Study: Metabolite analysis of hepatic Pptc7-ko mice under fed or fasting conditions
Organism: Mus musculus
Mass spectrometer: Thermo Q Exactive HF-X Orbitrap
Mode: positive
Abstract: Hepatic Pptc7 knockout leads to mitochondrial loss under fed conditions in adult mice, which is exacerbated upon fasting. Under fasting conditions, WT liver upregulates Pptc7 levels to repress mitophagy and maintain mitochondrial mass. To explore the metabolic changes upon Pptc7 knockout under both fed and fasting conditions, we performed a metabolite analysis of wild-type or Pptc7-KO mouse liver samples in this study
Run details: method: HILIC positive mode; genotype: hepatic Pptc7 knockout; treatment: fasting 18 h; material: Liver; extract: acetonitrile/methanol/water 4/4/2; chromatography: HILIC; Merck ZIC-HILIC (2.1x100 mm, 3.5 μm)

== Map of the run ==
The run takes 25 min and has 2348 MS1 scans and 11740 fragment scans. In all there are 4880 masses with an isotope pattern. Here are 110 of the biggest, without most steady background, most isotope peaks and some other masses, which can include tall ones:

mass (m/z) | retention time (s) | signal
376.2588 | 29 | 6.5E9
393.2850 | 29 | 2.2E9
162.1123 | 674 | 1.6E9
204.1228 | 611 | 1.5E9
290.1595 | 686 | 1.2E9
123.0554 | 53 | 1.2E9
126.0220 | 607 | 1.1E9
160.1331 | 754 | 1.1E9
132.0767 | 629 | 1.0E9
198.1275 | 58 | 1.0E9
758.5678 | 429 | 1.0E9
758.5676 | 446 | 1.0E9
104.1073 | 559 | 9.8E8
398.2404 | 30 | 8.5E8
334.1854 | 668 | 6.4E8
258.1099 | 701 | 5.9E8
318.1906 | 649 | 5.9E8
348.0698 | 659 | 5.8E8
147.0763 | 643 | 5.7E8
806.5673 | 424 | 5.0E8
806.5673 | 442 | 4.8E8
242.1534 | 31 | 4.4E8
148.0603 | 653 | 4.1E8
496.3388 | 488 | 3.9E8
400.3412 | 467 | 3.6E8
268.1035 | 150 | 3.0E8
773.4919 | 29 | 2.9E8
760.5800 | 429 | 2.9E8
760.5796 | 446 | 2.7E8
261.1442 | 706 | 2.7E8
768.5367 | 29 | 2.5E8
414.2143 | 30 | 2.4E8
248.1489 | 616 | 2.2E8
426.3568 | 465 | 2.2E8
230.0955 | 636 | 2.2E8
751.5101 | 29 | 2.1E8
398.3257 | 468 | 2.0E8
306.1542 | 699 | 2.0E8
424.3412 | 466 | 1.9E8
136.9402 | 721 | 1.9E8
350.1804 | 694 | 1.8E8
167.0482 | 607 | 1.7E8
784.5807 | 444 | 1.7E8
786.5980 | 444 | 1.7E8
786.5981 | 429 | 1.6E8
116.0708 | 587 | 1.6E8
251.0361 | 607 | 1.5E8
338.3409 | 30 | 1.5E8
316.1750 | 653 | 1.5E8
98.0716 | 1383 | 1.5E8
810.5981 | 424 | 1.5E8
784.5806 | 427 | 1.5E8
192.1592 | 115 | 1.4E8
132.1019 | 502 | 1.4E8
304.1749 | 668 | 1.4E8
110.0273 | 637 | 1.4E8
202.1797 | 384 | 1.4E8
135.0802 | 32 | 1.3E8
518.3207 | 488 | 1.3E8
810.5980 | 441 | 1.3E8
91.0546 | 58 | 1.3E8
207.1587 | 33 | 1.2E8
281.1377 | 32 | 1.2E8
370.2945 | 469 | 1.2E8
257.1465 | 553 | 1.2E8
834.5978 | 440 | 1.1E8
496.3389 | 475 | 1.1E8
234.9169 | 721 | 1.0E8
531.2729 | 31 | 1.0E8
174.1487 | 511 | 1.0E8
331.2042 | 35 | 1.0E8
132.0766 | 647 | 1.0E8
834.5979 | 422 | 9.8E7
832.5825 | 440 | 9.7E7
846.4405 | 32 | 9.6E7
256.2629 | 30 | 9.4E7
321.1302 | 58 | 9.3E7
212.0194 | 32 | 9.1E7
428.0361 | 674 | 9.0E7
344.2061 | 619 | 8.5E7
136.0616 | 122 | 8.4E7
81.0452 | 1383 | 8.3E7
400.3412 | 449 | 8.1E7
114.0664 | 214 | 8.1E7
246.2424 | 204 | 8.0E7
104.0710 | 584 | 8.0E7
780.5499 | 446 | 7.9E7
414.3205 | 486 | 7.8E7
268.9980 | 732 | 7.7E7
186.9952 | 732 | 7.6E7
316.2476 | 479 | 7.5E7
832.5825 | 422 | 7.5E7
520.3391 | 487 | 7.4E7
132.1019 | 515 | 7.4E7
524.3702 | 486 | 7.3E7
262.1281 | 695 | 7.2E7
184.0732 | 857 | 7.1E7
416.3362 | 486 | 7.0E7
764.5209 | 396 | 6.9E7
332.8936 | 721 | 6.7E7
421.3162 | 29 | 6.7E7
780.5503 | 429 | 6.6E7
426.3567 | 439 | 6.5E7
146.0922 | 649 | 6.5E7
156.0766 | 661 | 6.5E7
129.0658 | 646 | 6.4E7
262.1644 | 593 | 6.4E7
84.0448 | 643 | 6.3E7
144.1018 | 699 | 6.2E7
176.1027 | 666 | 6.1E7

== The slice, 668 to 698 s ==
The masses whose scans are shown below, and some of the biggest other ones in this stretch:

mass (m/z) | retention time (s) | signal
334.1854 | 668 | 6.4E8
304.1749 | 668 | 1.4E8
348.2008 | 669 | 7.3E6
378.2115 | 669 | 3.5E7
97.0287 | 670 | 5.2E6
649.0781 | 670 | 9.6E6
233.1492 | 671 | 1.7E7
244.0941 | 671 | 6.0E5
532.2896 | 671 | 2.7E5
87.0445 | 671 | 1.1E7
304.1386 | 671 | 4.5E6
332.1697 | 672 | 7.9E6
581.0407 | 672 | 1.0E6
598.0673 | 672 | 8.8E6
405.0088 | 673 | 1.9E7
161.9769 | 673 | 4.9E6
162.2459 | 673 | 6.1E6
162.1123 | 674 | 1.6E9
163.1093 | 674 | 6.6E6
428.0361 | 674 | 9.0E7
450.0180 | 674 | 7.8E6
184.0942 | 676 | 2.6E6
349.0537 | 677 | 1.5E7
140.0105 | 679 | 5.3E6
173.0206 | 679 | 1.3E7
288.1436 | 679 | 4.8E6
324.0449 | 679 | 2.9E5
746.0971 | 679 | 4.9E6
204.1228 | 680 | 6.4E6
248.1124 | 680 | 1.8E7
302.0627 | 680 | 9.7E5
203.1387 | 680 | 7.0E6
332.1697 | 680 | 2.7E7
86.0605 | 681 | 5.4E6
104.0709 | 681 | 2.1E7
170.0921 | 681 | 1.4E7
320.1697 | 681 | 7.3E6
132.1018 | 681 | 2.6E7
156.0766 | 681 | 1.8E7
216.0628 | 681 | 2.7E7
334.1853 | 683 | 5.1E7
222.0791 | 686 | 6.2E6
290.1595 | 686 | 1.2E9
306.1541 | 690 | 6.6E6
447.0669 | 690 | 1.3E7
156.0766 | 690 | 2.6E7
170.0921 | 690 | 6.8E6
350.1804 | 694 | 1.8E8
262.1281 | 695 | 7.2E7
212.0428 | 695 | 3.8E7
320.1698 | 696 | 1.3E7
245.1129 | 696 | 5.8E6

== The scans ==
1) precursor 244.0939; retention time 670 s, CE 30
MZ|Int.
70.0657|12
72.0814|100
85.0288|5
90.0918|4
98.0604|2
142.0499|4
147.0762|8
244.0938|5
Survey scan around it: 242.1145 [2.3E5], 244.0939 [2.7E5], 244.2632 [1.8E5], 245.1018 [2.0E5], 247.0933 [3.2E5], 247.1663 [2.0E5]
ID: C7H19NO6P+; most likely C7H18NO6P as [M+H]+. No structure assigned. A better scan would help confirm this. (p = 0.84).
Structure candidates for C7H18NO6P [M+H]+, most likely first:
  0.42 CN(C)CCOP(=O)(O)OCC(O)CO
  0.58 none of these

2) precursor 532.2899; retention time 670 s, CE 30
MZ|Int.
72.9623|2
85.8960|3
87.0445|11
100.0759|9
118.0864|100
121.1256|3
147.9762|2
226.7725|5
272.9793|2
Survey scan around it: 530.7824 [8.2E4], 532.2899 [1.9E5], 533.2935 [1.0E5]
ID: By mass alone: 118.0864 C5H12NO2+, 100.0759 C5H10NO+, 87.0445 C4H7O2+. Ranked ion formulas (unconfirmed): C29H42NO8+, score 0.67.

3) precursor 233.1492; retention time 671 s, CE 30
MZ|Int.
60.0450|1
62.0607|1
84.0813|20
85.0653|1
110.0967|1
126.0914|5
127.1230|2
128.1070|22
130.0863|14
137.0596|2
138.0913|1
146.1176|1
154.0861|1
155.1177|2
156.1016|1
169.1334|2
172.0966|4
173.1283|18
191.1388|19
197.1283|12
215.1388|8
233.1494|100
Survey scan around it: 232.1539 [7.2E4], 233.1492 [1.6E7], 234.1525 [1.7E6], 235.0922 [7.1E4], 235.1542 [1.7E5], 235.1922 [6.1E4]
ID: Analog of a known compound (CCCNCCCCC(NC(C)=O)C(=O)O); mass difference +1.9793, +O -CH2. Likely C10H20N2O4, observed as [M+H]+.

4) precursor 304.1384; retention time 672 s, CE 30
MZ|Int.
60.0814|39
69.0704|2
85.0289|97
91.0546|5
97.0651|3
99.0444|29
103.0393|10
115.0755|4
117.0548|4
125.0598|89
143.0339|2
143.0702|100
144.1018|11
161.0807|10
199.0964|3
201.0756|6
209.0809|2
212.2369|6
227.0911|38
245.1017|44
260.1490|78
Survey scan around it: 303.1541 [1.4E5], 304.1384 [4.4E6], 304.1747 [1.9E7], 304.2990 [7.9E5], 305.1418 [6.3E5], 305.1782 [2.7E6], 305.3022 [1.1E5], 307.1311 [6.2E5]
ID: Precursor loses CO2 to 260.1490. Peaks explained: 260.1490 C12H22NO5+, 245.1017 C11H17O6+, 143.0702 C7H11O3+, 125.0598 C7H9O2+, 85.0289 C4H5O2+, 60.0814 C3H10N+. A weak lead: CAR 6:2;O3, C13H21NO7, [M+H]+. (p = 0.65) The spectrum may be mixed.

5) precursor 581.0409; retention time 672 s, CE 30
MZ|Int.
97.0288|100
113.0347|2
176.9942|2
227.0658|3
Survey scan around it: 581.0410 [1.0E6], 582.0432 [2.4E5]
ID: [M+H]+ of C15H22N2O18P2; probably Uridine 5'-diphosphoglucuronic acid, O=C(O)C1OC(OP(=O)(O)OP(=O)(O)OCC2OC(n3ccc(=O)[nH]c3=O)C(O)C2O)C(O)C(O)C1O or a near isomer. (p = 0.77)

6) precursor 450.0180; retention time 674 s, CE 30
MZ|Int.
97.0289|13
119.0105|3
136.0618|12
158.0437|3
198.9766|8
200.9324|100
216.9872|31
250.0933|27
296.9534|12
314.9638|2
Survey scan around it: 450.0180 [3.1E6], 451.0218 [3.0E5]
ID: Characteristic ions: 136.0618 protonated adenine. C10H15N5O10P2, seen as [M+Na]+. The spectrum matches Adenosine 5'-diphosphate, Nc1ncnc2c1ncn2C1OC(COP(=O)(O)OP(=O)(O)O)C(O)C1O (MSI level 2).

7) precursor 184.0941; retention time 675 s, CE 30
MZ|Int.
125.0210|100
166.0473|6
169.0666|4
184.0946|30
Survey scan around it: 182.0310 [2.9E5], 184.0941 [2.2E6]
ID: Precursor loses C3H9N to 125.0210. [M+Na]+ of C7H15NO3; best candidate, uncertain: Carnitine, C[N+](C)(C)CC(O)CC(=O)O. (p = 0.50).
Structure candidates for C7H16NO3 [M+Na]+, most likely first:
  0.50 Carnitine, C[N+](C)(C)CC(O)CC(=O)O
  0.50 none of these

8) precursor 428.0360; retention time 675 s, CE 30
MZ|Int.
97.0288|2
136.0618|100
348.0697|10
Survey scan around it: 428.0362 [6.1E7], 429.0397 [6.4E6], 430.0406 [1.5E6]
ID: Elutes with scan 6, and the two masses fit one molecule, C10H15N5O10P2, as [M+Na]+ there and [M+H]+ here. Precursor loses HPO3 to 348.0697. [M+H]+ of C10H15N5O10P2; best candidate, uncertain: Adenosine 5'-diphosphate, Nc1ncnc2c1ncn2C1OC(COP(=O)(O)OP(=O)(O)O)C(O)C1O. (p = 0.69).
Structure candidates for C10H15N5O10P2 [M+H]+, most likely first:
  0.69 Adenosine 5'-diphosphate, Nc1ncnc2c1ncn2C1OC(COP(=O)(O)OP(=O)(O)O)C(O)C1O
  0.05 Adenosine 3',5'-diphosphate, Nc1ncnc2c1ncn2C1OC(COP(=O)(O)O)C(OP(=O)(O)O)C1O
  0.26 none of these

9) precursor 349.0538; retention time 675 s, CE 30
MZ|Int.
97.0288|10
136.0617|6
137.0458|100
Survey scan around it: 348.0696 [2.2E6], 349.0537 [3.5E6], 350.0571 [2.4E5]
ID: [M+H]+ of C10H13N4O8P; best candidate, uncertain: Inosine-5'-monophosphate, O=c1nc[nH]c2c1ncn2C1OC(COP(=O)(O)O)C(O)C1O. (p = 0.68). Likely class: Purine nucleotides.
Structure candidates for C10H13N4O8P [M+H]+, most likely first:
  0.68 Inosine-5'-monophosphate, O=c1nc[nH]c2c1ncn2C1OC(COP(=O)(O)O)C(O)C1O
  0.32 none of these

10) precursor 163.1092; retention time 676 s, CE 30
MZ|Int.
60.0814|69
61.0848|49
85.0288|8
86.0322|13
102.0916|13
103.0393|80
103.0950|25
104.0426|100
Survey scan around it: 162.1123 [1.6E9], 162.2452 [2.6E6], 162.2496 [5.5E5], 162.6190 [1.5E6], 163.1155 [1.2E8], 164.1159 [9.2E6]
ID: By mass alone: 103.0393 C4H7O3+, 102.0916 C5H12NO+. The spectrum may be mixed.

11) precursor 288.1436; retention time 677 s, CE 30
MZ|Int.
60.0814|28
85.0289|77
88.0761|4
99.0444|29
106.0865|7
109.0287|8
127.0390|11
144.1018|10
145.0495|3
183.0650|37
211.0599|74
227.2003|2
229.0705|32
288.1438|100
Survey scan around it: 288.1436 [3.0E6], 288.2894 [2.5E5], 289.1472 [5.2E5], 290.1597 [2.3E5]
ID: Precursor loses C3H9N to 229.0705. A weak lead: CAR 6:2;O2, C13H21NO6, [M+H]+. (p = 0.67)

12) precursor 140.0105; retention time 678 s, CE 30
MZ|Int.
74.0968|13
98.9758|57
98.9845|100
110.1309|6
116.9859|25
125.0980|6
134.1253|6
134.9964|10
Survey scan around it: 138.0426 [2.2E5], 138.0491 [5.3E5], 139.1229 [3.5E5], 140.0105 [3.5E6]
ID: Likely inorganic or metal-containing ion. (p = 0.80)

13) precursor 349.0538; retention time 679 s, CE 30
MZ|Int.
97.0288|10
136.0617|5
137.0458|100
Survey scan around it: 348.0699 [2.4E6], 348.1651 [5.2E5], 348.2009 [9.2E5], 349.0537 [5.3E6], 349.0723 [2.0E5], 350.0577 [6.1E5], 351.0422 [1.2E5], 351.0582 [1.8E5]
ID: Peaks explained: 137.0458 C5H5N4O+, 97.0288 C5H5O2+. [M+H]+ of C10H13N4O8P; best candidate, uncertain: Inosine-5'-monophosphate, O=c1nc[nH]c2c1ncn2C1OC(COP(=O)(O)O)C(O)C1O. (p = 0.68).
Structure candidates for C10H13N4O8P [M+H]+, most likely first:
  0.68 Inosine-5'-monophosphate, O=c1nc[nH]c2c1ncn2C1OC(COP(=O)(O)O)C(O)C1O
  0.32 none of these

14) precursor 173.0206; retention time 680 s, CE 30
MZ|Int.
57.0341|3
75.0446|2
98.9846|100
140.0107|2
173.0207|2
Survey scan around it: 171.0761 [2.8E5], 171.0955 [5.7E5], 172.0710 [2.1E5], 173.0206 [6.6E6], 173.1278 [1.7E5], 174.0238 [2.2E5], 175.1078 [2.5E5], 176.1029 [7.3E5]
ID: [M+H]+ of C3H9O6P; best candidate, uncertain: Glycerol 3-phosphate, O=P(O)(O)OCC(O)CO. (p = 0.52).
Structure candidates for C3H9O6P [M+H]+, most likely first:
  0.52 Glycerol 3-phosphate, O=P(O)(O)OCC(O)CO
  0.13 Glycerol 2-phosphate, O=P(O)(O)OC(CO)CO
  0.35 none of these

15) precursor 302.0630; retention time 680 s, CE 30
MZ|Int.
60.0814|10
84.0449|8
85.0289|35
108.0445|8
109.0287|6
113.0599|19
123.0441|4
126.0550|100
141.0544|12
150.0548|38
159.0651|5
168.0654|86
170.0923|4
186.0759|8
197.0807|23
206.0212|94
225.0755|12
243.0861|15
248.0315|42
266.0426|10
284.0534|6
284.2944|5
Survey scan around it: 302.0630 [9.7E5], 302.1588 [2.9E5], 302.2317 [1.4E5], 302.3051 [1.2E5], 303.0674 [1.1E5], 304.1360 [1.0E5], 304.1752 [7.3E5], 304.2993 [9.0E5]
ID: Precursor loses 2 H2O to 266.0426, 3 H2O to 248.0315. Assigned ions: 248.0315 C8H11NO6P+, 206.0212 C6H9NO5P+, 150.0548 C8H8NO2+, 126.0550 C6H8NO2+. [M+H]+ of C8H16NO9P; best candidate, uncertain: N-Acetyl-D-Glucosamine 6-Phosphate, CC(=O)NC1C(O)OC(COP(=O)(O)O)C(O)C1O. (p = 0.59).
Structure candidates for C8H16NO9P [M+H]+, most likely first:
  0.59 N-Acetyl-D-Glucosamine 6-Phosphate, CC(=O)NC1C(O)OC(COP(=O)(O)O)C(O)C1O
  0.10 CC(=O)NC(C=O)C(O)C(O)C(O)COP(=O)(O)O
  0.04 CC(=O)C1(O)OC(COP(=O)(O)O)C(O)C(O)C1N
  0.27 none of these

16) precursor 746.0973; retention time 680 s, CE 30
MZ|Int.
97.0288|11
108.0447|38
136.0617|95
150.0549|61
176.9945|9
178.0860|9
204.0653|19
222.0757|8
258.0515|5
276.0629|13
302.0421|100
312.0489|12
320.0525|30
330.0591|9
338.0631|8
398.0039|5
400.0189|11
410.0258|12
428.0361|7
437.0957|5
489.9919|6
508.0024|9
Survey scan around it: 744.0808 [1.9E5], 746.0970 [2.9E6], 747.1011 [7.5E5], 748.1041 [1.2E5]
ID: By mass alone: 136.0617 C5H6N5+, 108.0447 C6H6NO+, 97.0288 C5H5O2+.

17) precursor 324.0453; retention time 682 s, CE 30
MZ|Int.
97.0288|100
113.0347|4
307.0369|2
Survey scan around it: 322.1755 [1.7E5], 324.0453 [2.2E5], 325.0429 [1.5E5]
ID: Appears at about the same time as scan 15, and the two masses fit one molecule, C8H16NO9P, as [M+H]+ there and [M+Na]+ here. [M+Na]+ of C8H16NO9P; best candidate, uncertain: N-Acetyl-D-Glucosamine 6-Phosphate, CC(=O)NC1C(O)OC(COP(=O)(O)O)C(O)C1O. Another ion of the same compound would help confirm this. (p = 0.55)

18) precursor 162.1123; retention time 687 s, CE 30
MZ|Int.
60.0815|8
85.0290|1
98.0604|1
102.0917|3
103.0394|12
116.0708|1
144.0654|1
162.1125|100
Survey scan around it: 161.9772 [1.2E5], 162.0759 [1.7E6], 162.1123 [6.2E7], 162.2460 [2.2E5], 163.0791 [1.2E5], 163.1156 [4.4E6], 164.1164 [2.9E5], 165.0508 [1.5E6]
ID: This mass peaks at the same time as that of scan 7, and together they fit one molecule, C7H15NO3, as [M+Na]+ there and [M+H]+ here. The ion is then C7H16NO3+.

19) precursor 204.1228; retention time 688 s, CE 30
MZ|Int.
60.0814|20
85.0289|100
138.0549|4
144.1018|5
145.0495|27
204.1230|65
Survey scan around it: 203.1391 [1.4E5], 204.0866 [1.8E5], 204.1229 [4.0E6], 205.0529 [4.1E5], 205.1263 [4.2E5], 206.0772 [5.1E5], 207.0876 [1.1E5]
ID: Composition C9H18NO4+; not identified further. (p = 1.00)

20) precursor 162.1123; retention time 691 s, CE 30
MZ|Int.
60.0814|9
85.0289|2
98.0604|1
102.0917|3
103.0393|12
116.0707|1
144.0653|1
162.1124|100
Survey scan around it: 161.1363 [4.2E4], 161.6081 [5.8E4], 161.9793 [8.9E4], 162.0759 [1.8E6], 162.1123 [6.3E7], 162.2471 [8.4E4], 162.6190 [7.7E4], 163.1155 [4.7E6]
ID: This mass peaks at the same time as that of scan 7, and the two masses fit one molecule, C7H15NO3, as [M+Na]+ there and [M+H]+ here. That would make the ion C7H16NO3+.

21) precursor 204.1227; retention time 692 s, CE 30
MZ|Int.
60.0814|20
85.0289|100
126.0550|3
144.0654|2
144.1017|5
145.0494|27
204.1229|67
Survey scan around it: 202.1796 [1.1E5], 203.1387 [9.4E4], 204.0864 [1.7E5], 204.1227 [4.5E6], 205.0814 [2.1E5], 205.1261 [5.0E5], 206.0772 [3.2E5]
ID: Assigned product ions: 145.0494 C6H9O4+, 85.0289 C4H5O2+. Composition C9H18NO4+; not identified further. (p = 1.00)

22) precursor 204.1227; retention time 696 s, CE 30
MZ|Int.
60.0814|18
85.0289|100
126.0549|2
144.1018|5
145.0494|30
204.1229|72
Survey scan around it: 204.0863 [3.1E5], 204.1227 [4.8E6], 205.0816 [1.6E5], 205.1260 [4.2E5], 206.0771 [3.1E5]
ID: Composition C9H18NO4+; not identified further. (p = 1.00)

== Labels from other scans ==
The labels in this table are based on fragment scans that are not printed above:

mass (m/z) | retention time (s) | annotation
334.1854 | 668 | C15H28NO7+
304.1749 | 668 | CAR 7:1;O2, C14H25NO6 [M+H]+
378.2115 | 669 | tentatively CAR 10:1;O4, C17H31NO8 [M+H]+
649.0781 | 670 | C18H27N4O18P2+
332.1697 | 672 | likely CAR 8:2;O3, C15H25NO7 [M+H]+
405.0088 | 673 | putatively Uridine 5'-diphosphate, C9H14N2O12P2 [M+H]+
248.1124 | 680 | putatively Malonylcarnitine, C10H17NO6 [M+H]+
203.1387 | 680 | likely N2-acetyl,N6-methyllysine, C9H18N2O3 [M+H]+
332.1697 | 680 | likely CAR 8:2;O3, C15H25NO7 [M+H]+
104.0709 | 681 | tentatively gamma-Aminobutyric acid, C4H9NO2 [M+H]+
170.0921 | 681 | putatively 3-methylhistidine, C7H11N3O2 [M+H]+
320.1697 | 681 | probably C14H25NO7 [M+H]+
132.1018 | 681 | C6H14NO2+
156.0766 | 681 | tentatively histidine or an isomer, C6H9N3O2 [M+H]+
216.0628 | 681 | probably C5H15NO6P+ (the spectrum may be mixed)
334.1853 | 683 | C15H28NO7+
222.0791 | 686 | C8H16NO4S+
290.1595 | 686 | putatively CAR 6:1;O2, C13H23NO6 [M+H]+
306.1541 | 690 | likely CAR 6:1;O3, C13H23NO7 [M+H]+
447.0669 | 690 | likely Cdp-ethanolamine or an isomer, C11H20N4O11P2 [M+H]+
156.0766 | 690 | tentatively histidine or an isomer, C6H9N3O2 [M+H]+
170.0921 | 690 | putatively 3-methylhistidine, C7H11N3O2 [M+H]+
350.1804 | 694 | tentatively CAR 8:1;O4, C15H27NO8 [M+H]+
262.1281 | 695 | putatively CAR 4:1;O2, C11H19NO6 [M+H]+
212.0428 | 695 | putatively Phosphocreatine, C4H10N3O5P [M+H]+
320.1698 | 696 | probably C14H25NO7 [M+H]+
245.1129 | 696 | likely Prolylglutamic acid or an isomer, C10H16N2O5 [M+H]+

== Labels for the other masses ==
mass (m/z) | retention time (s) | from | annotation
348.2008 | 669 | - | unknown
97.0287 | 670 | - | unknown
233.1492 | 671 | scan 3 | probably C10H20N2O4 [M+H]+
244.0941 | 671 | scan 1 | probably C7H18NO6P [M+H]+
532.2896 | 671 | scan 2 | unknown
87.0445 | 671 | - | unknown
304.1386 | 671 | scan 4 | tentatively CAR 6:2;O3, C13H21NO7 [M+H]+ (the spectrum may be mixed)
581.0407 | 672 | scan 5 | likely Uridine 5'-diphosphoglucuronic acid or an isomer, C15H22N2O18P2 [M+H]+
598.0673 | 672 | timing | probably [M+NH4]+ of the molecule that gives 581.0407 (likely Uridine 5'-diphosphoglucuronic acid or an isomer)
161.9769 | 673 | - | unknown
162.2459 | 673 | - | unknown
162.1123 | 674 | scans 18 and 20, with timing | probably [M+H]+ of the molecule that gives 184.0942 (tentatively Carnitine)
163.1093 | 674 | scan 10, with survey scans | probably an isotope peak of 162.1123
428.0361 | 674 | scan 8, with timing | probably [M+H]+ of the molecule that gives 450.0180 (putatively Adenosine 5'-diphosphate)
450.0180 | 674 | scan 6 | putatively Adenosine 5'-diphosphate, C10H15N5O10P2 [M+Na]+
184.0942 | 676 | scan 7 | tentatively Carnitine, C7H15NO3 [M+Na]+
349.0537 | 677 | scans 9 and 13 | tentatively Inosine-5'-monophosphate, C10H13N4O8P [M+H]+
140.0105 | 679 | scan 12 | probably an inorganic or metal-containing ion
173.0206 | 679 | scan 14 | tentatively Glycerol 3-phosphate, C3H9O6P [M+H]+
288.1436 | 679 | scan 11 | tentatively CAR 6:2;O2, C13H21NO6 [M+H]+
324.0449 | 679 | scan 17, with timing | probably [M+Na]+ of the molecule that gives 302.0627 (tentatively N-Acetyl-D-Glucosamine 6-Phosphate)
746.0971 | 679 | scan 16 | unknown
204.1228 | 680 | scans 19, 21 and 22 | C9H18NO4+
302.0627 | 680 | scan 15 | tentatively N-Acetyl-D-Glucosamine 6-Phosphate, C8H16NO9P [M+H]+
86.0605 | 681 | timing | probably [M+H-H2O]+ of the molecule that gives 104.0709 (tentatively gamma-Aminobutyric acid)

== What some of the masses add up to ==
- At 672 s, 2 masses probably come from one molecule, likely Uridine 5'-diphosphoglucuronic acid or an isomer (C15H22N2O18P2): 581.0407 [M+H]+ and 598.0673 [M+NH4]+.
- At 674 s, 2 masses probably come from one molecule, putatively Adenosine 5'-diphosphate (C10H15N5O10P2): 450.0180 [M+Na]+ and 428.0361 [M+H]+.
- At 676 s, 2 masses probably come from one molecule, tentatively Carnitine (C7H15NO3): 184.0942 [M+Na]+ and 162.1123 [M+H]+.
- At 680 s, 2 masses probably come from one molecule, tentatively N-Acetyl-D-Glucosamine 6-Phosphate (C8H16NO9P): 302.0627 [M+H]+ and 324.0449 [M+Na]+.
- At 681 s, 2 masses probably come from one molecule, tentatively gamma-Aminobutyric acid (C4H9NO2): 104.0709 [M+H]+ and 86.0605 [M+H-H2O]+.